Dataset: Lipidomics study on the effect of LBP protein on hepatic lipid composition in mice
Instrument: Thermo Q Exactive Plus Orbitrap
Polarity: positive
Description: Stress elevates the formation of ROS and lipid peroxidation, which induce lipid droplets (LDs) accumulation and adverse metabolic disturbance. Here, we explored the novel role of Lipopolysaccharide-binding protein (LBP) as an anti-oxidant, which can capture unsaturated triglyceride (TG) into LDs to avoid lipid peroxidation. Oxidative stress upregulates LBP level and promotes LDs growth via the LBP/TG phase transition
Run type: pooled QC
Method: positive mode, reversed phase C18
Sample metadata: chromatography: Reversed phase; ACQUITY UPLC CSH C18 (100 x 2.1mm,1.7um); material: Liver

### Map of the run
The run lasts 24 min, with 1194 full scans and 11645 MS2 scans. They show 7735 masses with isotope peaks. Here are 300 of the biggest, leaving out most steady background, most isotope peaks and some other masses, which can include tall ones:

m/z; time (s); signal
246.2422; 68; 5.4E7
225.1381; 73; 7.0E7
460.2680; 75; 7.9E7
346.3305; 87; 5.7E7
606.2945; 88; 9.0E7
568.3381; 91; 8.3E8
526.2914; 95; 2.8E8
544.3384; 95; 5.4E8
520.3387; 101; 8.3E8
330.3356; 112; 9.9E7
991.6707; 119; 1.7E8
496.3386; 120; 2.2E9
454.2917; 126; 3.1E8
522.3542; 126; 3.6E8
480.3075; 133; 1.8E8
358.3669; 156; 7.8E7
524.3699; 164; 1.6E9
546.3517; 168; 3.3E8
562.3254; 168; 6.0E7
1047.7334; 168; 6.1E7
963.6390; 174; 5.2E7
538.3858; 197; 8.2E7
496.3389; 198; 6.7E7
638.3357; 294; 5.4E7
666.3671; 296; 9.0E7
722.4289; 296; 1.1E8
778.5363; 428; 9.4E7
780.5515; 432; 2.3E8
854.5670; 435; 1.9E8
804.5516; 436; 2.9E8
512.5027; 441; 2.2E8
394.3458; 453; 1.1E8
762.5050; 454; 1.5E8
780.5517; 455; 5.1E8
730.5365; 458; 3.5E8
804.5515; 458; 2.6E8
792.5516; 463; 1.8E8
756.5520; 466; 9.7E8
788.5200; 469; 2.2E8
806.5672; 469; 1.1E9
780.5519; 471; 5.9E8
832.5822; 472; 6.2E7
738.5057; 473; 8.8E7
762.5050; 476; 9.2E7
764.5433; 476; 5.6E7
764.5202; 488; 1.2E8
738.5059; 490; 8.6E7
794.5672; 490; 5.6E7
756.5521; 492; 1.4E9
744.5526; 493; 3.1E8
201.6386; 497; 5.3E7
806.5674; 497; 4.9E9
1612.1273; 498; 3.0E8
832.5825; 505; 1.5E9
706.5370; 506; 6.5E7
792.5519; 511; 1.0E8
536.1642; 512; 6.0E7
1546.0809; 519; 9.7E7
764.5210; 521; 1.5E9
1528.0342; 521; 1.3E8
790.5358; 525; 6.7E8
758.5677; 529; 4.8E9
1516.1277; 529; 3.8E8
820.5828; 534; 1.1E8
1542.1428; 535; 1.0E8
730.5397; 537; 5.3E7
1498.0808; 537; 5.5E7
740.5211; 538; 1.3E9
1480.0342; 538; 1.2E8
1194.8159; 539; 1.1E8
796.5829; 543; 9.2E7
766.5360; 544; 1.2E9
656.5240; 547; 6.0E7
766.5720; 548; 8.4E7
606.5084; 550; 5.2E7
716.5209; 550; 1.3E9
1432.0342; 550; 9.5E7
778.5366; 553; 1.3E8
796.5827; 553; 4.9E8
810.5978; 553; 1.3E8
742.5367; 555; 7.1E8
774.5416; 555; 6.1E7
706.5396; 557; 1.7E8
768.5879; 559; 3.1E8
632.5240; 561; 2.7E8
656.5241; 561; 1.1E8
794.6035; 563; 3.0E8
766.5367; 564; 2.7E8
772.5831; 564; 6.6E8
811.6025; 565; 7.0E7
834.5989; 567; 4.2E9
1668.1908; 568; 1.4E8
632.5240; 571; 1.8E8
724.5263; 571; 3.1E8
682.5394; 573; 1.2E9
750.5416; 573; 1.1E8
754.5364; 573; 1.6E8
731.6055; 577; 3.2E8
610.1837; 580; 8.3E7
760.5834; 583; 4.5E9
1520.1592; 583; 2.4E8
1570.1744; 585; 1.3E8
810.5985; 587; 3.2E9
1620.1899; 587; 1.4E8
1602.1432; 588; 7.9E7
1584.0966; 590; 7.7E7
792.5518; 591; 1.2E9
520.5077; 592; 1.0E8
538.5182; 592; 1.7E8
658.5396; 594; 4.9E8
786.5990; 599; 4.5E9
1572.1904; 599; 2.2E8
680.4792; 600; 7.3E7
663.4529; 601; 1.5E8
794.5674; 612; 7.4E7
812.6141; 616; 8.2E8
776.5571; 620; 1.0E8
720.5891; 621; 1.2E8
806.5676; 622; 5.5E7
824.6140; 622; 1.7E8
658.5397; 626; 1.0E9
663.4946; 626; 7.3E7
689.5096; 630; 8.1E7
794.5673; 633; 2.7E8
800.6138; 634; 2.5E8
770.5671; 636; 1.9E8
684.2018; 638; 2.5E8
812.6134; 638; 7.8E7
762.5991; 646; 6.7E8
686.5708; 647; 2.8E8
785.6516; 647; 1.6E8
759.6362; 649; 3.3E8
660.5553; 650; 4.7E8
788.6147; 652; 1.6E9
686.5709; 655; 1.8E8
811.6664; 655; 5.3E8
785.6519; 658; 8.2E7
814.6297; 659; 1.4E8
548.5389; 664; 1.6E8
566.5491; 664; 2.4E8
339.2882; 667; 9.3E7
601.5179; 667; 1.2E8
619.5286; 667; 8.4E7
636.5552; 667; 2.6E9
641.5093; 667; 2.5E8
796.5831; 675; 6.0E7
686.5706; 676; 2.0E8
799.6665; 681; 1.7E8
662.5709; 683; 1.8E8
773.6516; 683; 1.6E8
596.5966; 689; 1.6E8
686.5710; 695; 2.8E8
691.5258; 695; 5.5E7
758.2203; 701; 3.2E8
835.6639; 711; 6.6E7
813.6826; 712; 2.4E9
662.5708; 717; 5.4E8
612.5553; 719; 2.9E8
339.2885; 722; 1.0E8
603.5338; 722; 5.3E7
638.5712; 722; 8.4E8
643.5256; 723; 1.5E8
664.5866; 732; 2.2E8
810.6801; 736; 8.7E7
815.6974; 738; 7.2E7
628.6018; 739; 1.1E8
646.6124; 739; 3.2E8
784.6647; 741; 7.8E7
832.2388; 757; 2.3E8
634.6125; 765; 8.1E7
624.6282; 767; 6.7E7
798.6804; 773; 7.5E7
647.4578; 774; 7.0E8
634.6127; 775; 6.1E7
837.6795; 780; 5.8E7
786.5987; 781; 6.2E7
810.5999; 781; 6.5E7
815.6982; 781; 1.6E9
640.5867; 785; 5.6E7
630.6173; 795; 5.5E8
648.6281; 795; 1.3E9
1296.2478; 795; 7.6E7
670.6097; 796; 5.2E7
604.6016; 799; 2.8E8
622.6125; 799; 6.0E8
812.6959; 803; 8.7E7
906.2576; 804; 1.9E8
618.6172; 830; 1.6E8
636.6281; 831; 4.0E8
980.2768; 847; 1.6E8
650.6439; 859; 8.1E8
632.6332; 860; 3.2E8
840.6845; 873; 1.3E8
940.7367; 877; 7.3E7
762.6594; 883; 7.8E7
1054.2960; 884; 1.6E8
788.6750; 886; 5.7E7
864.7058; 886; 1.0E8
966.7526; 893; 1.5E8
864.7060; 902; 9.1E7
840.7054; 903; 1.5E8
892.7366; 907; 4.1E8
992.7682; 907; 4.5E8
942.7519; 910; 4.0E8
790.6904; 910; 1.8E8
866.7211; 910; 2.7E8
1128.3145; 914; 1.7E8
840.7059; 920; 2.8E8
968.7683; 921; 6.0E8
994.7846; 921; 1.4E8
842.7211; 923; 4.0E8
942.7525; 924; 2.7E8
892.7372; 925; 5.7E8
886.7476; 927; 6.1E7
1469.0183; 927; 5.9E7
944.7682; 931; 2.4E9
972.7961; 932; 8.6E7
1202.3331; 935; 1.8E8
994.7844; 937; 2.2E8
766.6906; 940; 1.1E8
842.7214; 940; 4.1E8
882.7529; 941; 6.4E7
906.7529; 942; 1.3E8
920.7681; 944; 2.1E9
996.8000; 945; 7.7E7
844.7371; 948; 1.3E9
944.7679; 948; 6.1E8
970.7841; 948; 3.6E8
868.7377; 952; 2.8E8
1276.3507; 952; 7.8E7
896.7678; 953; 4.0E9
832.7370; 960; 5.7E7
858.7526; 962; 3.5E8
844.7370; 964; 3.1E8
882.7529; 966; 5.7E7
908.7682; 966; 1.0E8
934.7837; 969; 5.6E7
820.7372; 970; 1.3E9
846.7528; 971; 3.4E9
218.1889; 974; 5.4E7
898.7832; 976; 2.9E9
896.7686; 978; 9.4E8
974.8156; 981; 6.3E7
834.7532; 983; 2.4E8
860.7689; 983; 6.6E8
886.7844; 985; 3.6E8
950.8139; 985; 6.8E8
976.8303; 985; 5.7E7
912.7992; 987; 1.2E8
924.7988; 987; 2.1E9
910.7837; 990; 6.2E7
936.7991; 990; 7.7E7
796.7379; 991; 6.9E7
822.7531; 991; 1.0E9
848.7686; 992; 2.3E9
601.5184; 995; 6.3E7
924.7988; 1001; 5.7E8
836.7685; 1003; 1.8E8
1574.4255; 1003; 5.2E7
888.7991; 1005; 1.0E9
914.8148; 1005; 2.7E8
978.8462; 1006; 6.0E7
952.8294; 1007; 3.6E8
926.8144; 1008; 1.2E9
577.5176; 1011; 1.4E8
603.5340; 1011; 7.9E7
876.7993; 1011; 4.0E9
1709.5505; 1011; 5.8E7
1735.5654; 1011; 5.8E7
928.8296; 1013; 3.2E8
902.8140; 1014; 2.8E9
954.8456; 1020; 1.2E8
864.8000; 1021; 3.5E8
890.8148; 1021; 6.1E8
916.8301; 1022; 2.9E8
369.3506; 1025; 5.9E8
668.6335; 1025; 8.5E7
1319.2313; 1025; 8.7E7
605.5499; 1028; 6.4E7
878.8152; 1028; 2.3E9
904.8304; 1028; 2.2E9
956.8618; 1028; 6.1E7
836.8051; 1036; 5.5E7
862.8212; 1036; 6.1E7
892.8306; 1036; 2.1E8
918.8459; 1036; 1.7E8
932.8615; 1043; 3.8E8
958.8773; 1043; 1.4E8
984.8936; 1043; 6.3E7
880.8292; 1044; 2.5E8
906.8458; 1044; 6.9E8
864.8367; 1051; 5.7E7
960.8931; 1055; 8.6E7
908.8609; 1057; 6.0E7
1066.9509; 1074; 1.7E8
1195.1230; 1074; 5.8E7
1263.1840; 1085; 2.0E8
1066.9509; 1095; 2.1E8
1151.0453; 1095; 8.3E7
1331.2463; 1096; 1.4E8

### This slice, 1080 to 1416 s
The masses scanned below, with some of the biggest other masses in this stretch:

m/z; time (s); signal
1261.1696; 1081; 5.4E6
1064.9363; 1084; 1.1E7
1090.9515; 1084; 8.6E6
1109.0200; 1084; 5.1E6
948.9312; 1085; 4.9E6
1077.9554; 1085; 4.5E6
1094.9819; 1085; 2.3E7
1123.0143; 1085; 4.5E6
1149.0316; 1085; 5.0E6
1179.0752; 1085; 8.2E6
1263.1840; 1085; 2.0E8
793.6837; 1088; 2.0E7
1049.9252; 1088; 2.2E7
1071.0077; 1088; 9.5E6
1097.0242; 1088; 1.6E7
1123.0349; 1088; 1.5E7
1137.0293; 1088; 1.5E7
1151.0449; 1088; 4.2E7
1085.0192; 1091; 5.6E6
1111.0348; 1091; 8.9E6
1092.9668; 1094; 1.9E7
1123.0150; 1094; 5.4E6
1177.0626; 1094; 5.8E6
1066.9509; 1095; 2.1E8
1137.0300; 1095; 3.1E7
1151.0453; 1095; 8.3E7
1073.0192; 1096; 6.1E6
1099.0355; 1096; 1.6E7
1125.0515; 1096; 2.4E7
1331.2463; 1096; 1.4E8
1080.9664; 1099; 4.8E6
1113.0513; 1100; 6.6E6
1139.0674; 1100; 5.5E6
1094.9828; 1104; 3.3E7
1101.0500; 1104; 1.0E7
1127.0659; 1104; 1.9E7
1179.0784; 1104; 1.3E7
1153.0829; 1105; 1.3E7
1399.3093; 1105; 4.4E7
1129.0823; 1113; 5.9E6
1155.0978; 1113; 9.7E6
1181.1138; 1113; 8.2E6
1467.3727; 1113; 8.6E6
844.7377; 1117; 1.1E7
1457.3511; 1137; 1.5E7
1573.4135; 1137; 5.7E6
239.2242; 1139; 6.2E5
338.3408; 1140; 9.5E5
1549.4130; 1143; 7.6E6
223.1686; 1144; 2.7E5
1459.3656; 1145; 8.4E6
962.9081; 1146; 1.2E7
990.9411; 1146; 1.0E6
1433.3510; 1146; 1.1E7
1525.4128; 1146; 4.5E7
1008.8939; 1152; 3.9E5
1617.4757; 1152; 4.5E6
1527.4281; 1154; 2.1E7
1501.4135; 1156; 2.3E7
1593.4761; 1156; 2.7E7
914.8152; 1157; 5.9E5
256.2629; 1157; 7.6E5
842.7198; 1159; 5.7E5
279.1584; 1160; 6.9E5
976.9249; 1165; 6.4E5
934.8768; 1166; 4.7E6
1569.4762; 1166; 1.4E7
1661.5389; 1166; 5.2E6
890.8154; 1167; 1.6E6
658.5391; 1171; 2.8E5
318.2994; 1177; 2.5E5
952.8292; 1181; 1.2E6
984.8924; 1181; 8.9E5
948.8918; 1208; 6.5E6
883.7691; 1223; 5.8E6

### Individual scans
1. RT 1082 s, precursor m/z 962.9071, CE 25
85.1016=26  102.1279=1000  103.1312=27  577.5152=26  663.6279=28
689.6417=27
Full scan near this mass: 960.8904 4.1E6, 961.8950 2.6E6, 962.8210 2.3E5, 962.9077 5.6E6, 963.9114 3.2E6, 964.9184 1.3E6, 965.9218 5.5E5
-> Ion formula probably C61H120NO6+. Estimated probability 0.85.

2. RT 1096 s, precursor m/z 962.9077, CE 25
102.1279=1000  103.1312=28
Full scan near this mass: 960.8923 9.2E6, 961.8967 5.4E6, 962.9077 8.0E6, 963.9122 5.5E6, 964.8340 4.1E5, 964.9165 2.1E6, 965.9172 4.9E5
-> Ion formula probably C61H120NO6+. Estimated probability 0.85.

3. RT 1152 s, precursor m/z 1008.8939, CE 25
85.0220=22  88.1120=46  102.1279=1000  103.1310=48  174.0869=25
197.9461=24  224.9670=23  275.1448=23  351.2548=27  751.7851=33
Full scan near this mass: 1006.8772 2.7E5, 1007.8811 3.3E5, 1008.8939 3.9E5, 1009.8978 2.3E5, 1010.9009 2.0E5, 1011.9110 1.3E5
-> Ion formula probably C63H119NNaO6+. Another ion of the same compound would help confirm this. Estimated probability 0.52.
Fragment ions: 88.1120: C5H14N+ | 102.1279: C6H16N+

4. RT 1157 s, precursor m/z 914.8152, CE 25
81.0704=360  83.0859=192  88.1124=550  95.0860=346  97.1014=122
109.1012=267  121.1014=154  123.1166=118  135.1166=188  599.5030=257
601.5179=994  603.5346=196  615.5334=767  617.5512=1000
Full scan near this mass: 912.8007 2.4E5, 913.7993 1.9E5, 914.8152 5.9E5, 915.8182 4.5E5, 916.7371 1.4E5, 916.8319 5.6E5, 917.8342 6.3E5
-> The ion is C58H108NO6+. Estimated probability 1.00. Likely class: Glycerolipids.
Fragment ions: 81.0704: C6H9+ | 83.0859: C6H11+ | 95.0860: C7H11+ | 97.1014: C7H13+ | 109.1012: C8H13+ | 121.1014: C9H13+ | 123.1166: C9H15+ | 135.1166: C10H15+ | 599.5030: C39H67O4+ | 601.5179: C39H69O4+ | 603.5346: C39H71O4+ | 615.5334: C40H71O4+ | 617.5512: C40H73O4+

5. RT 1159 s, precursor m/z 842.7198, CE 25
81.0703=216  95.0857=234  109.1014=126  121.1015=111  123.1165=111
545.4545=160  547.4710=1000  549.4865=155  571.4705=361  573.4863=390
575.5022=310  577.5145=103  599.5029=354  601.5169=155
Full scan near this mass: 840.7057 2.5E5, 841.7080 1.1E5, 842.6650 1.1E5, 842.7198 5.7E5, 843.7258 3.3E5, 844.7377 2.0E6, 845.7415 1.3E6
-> Ion C53H96NO6+, likely [M+NH4]+ of C53H92O6; structure open. Estimated probability 0.99. Likely class: Glycerolipids.
Fragment ions: 81.0703: C6H9+ | 95.0857: C7H11+ | 109.1014: C8H13+ | 121.1015: C9H13+ | 123.1165: C9H15+ | 547.4710: C35H63O4+ | 549.4865: C35H65O4+ | 571.4705: C37H63O4+ | 573.4863: C37H65O4+ | 575.5022: C37H67O4+ | 599.5029: C39H67O4+

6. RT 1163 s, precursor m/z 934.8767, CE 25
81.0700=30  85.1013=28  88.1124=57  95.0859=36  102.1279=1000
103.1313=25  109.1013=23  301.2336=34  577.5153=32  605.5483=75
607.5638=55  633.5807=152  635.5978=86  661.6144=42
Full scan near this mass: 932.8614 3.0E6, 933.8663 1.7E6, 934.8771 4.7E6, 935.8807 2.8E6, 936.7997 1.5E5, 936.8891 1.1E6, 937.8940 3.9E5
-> The ion is C59H116NO6+. Estimated probability 0.98.
Fragment ions: 633.5807: C41H77O4+ | 635.5978: C41H79O4+ | 661.6144: C43H81O4+

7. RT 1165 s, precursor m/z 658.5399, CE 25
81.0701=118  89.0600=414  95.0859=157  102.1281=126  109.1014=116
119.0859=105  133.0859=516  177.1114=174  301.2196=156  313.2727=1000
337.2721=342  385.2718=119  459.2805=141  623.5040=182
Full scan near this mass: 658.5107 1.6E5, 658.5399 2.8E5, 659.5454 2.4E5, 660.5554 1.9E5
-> The ion is C41H72NO5+.

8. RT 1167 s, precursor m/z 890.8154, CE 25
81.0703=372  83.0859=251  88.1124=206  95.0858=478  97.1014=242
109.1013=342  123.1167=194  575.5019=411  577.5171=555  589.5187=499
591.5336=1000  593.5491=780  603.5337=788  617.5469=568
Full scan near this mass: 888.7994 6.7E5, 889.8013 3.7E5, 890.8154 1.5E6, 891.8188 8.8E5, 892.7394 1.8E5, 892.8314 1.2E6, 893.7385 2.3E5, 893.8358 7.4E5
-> The ion is C56H108NO6+. Estimated probability 1.00. Likely class: Glycerolipids.
Fragment ions: 81.0703: C6H9+ | 83.0859: C6H11+ | 95.0858: C7H11+ | 97.1014: C7H13+ | 109.1013: C8H13+ | 123.1167: C9H15+ | 575.5019: C37H67O4+ | 589.5187: C38H69O4+ | 591.5336: C38H71O4+ | 593.5491: C38H73O4+ | 603.5337: C39H71O4+

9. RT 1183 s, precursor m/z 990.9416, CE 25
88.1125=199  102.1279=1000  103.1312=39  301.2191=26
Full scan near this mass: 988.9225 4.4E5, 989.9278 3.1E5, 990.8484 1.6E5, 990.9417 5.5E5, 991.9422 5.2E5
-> Low-mass fragments fit 102.1279 C6H16N+, 88.1125 C5H14N+.

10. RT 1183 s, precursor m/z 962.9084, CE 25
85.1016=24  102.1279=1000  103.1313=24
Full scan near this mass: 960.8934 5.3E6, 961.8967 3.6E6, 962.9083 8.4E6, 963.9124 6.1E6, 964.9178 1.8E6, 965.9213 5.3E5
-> Ion formula probably C61H120NO6+. Estimated probability 0.85.

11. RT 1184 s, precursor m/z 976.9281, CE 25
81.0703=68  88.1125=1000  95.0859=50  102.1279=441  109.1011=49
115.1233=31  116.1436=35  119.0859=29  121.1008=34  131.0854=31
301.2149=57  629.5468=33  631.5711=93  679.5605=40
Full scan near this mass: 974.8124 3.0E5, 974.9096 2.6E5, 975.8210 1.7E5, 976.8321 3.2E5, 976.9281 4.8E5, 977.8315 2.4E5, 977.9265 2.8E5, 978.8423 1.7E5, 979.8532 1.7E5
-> Ion formula probably C62H122NO6+. The call may need more than this one scan. Estimated probability 0.64.
Fragment ions: 81.0703: C6H9+ | 95.0859: C7H11+ | 109.1011: C8H13+

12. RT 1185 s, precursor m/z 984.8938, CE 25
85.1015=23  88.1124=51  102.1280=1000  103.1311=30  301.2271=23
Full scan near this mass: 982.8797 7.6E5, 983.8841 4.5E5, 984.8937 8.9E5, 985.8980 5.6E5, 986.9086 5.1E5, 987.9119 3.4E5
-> Ion formula probably C63H118NO6+. Estimated probability 0.86.

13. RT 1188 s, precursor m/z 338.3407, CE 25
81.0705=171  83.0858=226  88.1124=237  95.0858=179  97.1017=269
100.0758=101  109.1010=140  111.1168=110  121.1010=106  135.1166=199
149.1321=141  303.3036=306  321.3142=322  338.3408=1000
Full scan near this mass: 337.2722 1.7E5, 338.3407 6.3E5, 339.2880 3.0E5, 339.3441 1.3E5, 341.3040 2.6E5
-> The ion is C22H44NO+. Estimated probability 1.00. Likely class: Fatty Acyls.
Fragment ions: 81.0705: C6H9+ | 83.0858: C6H11+ | 88.1124: C5H14N+ | 95.0858: C7H11+ | 97.1017: C7H13+ | 100.0758: C5H10NO+ | 109.1010: C8H13+ | 111.1168: C8H15+ | 121.1010: C9H13+ | 135.1166: C10H15+ | 149.1321: C11H17+ | 338.3408: C22H44NO+ (precursor)

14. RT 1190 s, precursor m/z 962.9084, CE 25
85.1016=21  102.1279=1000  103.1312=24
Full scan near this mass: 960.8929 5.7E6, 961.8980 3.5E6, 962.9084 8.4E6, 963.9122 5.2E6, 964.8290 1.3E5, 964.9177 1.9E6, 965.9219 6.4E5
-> Ion formula probably C61H120NO6+. Estimated probability 0.85.

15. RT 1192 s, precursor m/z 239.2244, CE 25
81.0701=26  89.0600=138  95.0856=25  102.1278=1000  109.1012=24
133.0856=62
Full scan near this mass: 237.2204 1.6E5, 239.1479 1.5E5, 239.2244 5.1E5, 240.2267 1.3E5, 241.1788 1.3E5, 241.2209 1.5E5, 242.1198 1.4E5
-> Low-mass fragments fit 102.1278 C6H16N+.

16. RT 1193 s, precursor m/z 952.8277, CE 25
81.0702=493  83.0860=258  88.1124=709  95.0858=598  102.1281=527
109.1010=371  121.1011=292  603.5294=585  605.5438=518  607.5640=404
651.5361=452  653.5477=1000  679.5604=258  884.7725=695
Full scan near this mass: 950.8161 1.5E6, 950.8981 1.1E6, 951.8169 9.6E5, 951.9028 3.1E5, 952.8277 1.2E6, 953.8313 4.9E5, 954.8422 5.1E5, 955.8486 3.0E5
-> Ion formula probably C61H110NO6+. Estimated probability 0.88. Likely class: Glycerolipids.
Fragment ions: 81.0702: C6H9+ | 83.0860: C6H11+ | 95.0858: C7H11+ | 109.1010: C8H13+ | 121.1011: C9H13+ | 651.5361: C43H71O4+ | 884.7725: C56H102NO6+ loss of C5H8

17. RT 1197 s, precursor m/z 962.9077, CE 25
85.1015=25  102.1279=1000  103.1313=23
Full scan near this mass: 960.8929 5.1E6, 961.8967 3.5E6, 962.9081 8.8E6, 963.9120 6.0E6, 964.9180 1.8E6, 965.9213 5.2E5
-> Ion formula probably C61H120NO6+. Estimated probability 0.85.

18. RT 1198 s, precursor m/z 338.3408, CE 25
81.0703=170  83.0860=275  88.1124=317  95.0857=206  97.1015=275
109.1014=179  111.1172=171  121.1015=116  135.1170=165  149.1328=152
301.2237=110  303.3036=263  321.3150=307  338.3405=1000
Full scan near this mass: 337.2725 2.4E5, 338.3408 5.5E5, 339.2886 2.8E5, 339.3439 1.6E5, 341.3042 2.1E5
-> Ion C22H44NO+, likely [M+H]+ of C22H43NO; structure open. Estimated probability 0.95. Likely class: Fatty Acyls.
Fragment ions: 81.0703: C6H9+ | 83.0860: C6H11+ | 88.1124: C5H14N+ | 95.0857: C7H11+ | 97.1015: C7H13+ | 109.1014: C8H13+ | 111.1172: C8H15+ | 121.1015: C9H13+ | 135.1170: C10H15+ | 149.1328: C11H17+ | 321.3150: C22H41O+ loss of NH3 | 338.3405: C22H44NO+ (precursor)

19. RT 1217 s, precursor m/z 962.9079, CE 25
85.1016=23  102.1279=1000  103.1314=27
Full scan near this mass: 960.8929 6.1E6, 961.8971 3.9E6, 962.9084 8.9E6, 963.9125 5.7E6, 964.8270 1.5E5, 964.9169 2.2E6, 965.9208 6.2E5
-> Ion formula probably C61H120NO6+. Estimated probability 0.85.

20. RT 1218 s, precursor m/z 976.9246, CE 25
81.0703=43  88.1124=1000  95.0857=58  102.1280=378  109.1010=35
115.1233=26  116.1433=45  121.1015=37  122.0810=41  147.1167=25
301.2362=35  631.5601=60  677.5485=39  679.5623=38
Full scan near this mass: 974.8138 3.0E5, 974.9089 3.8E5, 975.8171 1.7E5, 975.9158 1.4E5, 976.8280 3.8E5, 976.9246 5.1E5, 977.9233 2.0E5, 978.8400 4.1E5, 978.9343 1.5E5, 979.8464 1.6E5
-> Ion formula probably C62H122NO6+. The call may need more than this one scan. Estimated probability 0.81.
Fragment ions: 81.0703: C6H9+ | 95.0857: C7H11+

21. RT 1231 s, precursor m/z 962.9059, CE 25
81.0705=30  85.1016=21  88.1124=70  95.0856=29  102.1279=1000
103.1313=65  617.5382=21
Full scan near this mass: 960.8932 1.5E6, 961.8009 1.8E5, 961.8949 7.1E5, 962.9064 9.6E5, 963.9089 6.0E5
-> Ion formula probably C61H120NO6+. Estimated probability 0.85.

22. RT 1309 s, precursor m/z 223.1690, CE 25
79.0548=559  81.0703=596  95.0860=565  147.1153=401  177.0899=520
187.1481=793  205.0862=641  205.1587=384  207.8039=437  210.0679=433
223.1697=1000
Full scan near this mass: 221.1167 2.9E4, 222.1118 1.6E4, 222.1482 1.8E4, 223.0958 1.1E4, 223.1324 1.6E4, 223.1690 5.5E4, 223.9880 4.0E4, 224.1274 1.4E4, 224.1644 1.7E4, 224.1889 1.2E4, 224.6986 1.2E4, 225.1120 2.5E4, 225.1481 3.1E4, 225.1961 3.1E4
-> The ion is C14H23O2+. Estimated probability 0.92.
Fragment ions: 79.0548: C6H7+ loss of C8H16O2 | 81.0703: C6H9+ loss of C8H14O2 | 95.0860: C7H11+ loss of C7H12O2 | 187.1481: C14H19+ loss of 2 H2O | 205.1587: C14H21O+ loss of H2O | 223.1697: C14H23O2+ (precursor)
Structure candidates for C14H22O2 [M+H]+, most likely first: 15-oxatetracyclo[7.5.1.01,11.03,7]pentadecan-9-ol, OC12CC3CCCC3CC3(CCCC3C1)O2: 0.09 | C=C(C)C1CC(O)C2(C)CC=CCC2(O)C1: 0.07 | OCC1C(CO)C2CC1C1C3CCC(C3)C21: 0.06 | not listed: 0.78

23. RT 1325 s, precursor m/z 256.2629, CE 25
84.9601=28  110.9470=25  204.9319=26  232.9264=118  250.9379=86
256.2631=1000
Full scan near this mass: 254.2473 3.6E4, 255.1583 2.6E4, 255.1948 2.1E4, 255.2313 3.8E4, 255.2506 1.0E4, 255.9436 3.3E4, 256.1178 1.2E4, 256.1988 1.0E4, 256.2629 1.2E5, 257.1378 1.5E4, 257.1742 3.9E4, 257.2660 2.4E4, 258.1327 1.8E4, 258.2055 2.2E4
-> Ion formula probably C16H34NO+. Another ion of the same compound would help confirm this.

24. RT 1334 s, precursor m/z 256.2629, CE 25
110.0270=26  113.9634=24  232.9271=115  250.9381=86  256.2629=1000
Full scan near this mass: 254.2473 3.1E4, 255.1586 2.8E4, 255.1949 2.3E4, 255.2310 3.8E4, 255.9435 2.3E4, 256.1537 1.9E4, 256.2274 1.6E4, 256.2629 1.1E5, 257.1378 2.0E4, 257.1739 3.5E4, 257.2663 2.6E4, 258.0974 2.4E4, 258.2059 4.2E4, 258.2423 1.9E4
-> Ion formula probably C16H34NO+. Another ion of the same compound would help confirm this.

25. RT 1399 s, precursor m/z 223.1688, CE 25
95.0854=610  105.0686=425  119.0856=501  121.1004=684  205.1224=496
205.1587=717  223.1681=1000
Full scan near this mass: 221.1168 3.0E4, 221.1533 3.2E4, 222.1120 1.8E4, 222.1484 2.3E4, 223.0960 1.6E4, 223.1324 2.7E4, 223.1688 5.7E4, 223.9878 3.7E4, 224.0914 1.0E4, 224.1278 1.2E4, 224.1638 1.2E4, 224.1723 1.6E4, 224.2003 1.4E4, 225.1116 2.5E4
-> The ion is C14H23O2+. Estimated probability 0.98.
Fragment ions: 95.0854: C7H11+ loss of C7H12O2 | 119.0856: C9H11+ loss of C5H12O2 | 121.1004: C9H13+ loss of C5H10O2 | 205.1587: C14H21O+ loss of H2O | 223.1681: C14H23O2+ (precursor)
Structure candidates for C14H22O2 [M+H]+, most likely first: 6,10,10-trimethyl-11-oxatricyclo[7.2.1.01,6]dodecan-3-one, CC1(C)OC23CC(=O)CCC2(C)CCC1C3: 0.16 | R-cucujolide V, CC1CCCC=CCC=CCCCC(=O)O1: 0.14 | C=C(C)C=CC12OC1(CO)CCCC2(C)C: 0.08 | Norketoagarofuran, CC1(C)OC23CC1CCC2(C)CCCC3=O: 0.04 | Cop-3(15)-en-11-ol, CC(C)(O)C1CCC2(C)C3CCC(=O)C2C13: 0.03 | not listed: 0.55

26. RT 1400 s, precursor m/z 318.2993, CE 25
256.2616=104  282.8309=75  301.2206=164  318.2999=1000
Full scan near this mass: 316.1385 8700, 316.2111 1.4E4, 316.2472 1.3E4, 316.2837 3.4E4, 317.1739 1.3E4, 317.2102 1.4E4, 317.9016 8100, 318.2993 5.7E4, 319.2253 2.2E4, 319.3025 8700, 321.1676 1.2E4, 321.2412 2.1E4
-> Ion formula probably C18H40NO3+.

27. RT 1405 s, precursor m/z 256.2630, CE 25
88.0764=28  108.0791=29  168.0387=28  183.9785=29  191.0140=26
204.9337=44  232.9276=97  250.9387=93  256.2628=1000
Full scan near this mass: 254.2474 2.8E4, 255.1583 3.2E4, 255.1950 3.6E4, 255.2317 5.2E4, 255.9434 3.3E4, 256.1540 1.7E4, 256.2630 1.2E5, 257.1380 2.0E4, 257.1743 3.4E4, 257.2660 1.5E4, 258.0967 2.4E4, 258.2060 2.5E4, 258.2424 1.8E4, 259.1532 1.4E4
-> Ion formula probably C16H34NO+. The call may need more than this one scan.

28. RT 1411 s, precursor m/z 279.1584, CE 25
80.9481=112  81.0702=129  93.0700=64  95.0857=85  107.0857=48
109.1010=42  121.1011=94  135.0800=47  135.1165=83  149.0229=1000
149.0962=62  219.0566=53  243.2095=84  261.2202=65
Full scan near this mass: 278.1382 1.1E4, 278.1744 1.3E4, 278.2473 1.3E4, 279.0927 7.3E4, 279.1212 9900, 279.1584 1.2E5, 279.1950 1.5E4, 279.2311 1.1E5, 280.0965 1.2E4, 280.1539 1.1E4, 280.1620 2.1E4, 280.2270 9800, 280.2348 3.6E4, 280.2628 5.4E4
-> Ion C16H23O4+, likely [M+H]+ of C16H22O4; structure open. Estimated probability 0.81. Likely class: Benzene and substituted derivatives. The spectrum may be mixed.
Fragment ions: 81.0702: C6H9+ loss of C10H14O4 | 93.0700: C7H9+ loss of C9H14O4 | 95.0857: C7H11+ loss of C9H12O4 | 107.0857: C8H11+ loss of C8H12O4 | 109.1010: C8H13+ loss of C8H10O4 | 121.1011: C9H13+ loss of C7H10O4 | 135.0800: C9H11O+ loss of C7H12O3 | 135.1165: C10H15+ loss of C6H8O4 | 149.0229: C8H5O3+ loss of C8H18O | 149.0962: C10H13O+ loss of C6H10O3
Structure candidates for C16H22O4 [M+H]+, most likely first: Dibutyl phthalate, CCCCOC(=O)c1ccccc1C(=O)OCCCC: 0.09 | Octyl hydrogen phthalate, CCCCCCCCOC(=O)c1ccccc1C(=O)O: 0.03 | not listed: 0.88

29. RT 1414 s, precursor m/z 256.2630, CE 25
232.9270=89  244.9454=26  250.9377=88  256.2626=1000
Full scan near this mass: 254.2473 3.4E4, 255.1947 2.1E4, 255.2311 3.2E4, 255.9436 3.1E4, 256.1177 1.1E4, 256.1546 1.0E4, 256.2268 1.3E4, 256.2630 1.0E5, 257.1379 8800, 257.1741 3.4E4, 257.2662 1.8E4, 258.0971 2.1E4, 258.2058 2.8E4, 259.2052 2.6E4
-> Ion formula probably C16H34NO+. Another ion of the same compound would help confirm this.

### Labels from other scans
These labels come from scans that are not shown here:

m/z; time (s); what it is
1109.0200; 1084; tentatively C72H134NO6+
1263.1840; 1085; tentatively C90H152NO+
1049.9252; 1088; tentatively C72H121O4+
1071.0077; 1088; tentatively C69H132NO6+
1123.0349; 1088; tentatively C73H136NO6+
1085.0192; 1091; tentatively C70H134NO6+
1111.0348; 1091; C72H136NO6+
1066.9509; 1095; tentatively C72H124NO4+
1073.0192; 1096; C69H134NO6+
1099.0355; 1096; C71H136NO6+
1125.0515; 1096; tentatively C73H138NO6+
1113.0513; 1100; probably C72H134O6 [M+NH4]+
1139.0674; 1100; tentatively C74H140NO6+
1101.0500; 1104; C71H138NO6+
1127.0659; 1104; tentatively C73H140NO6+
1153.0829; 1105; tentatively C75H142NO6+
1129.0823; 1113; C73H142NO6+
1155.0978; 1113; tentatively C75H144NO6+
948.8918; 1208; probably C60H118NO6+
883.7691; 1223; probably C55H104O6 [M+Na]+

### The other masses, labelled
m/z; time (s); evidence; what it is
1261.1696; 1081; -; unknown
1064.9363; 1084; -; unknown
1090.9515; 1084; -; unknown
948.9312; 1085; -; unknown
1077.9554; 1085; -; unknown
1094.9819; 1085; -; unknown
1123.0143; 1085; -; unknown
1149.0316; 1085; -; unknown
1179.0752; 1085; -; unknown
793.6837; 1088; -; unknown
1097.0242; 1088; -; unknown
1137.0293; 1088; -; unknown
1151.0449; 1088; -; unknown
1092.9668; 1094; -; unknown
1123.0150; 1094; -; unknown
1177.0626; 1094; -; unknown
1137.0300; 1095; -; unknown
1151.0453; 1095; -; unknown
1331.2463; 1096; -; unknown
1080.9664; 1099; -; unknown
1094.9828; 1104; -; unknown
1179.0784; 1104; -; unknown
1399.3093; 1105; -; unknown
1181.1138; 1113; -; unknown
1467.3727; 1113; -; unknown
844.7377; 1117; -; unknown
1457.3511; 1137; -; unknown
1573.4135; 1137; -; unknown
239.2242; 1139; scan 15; unknown
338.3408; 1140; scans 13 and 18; probably C22H43NO [M+H]+
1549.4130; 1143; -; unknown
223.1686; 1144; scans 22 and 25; C14H23O2+
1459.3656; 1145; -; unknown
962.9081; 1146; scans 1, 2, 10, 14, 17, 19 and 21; tentatively C61H120NO6+
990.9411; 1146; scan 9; unknown
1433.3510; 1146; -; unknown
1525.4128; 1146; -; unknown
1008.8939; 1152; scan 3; tentatively C63H119NNaO6+
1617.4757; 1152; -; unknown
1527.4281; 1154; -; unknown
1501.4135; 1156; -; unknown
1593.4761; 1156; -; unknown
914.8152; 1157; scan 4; C58H108NO6+
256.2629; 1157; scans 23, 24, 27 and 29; tentatively C16H34NO+
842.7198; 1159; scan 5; probably C53H92O6 [M+NH4]+
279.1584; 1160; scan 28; probably C16H22O4 [M+H]+ (the spectrum may be mixed)
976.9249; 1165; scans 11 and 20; tentatively C62H122NO6+
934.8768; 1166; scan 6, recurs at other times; C59H116NO6+ (perhaps background, or a peak's tail)
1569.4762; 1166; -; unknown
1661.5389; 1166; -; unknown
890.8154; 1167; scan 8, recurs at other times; C56H108NO6+ (perhaps background, or a peak's tail)
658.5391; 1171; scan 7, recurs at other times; probably C41H72NO5+ (perhaps background, or a peak's tail)
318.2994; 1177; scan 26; tentatively C18H40NO3+
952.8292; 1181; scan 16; tentatively C61H110NO6+
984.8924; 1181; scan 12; tentatively C63H118NO6+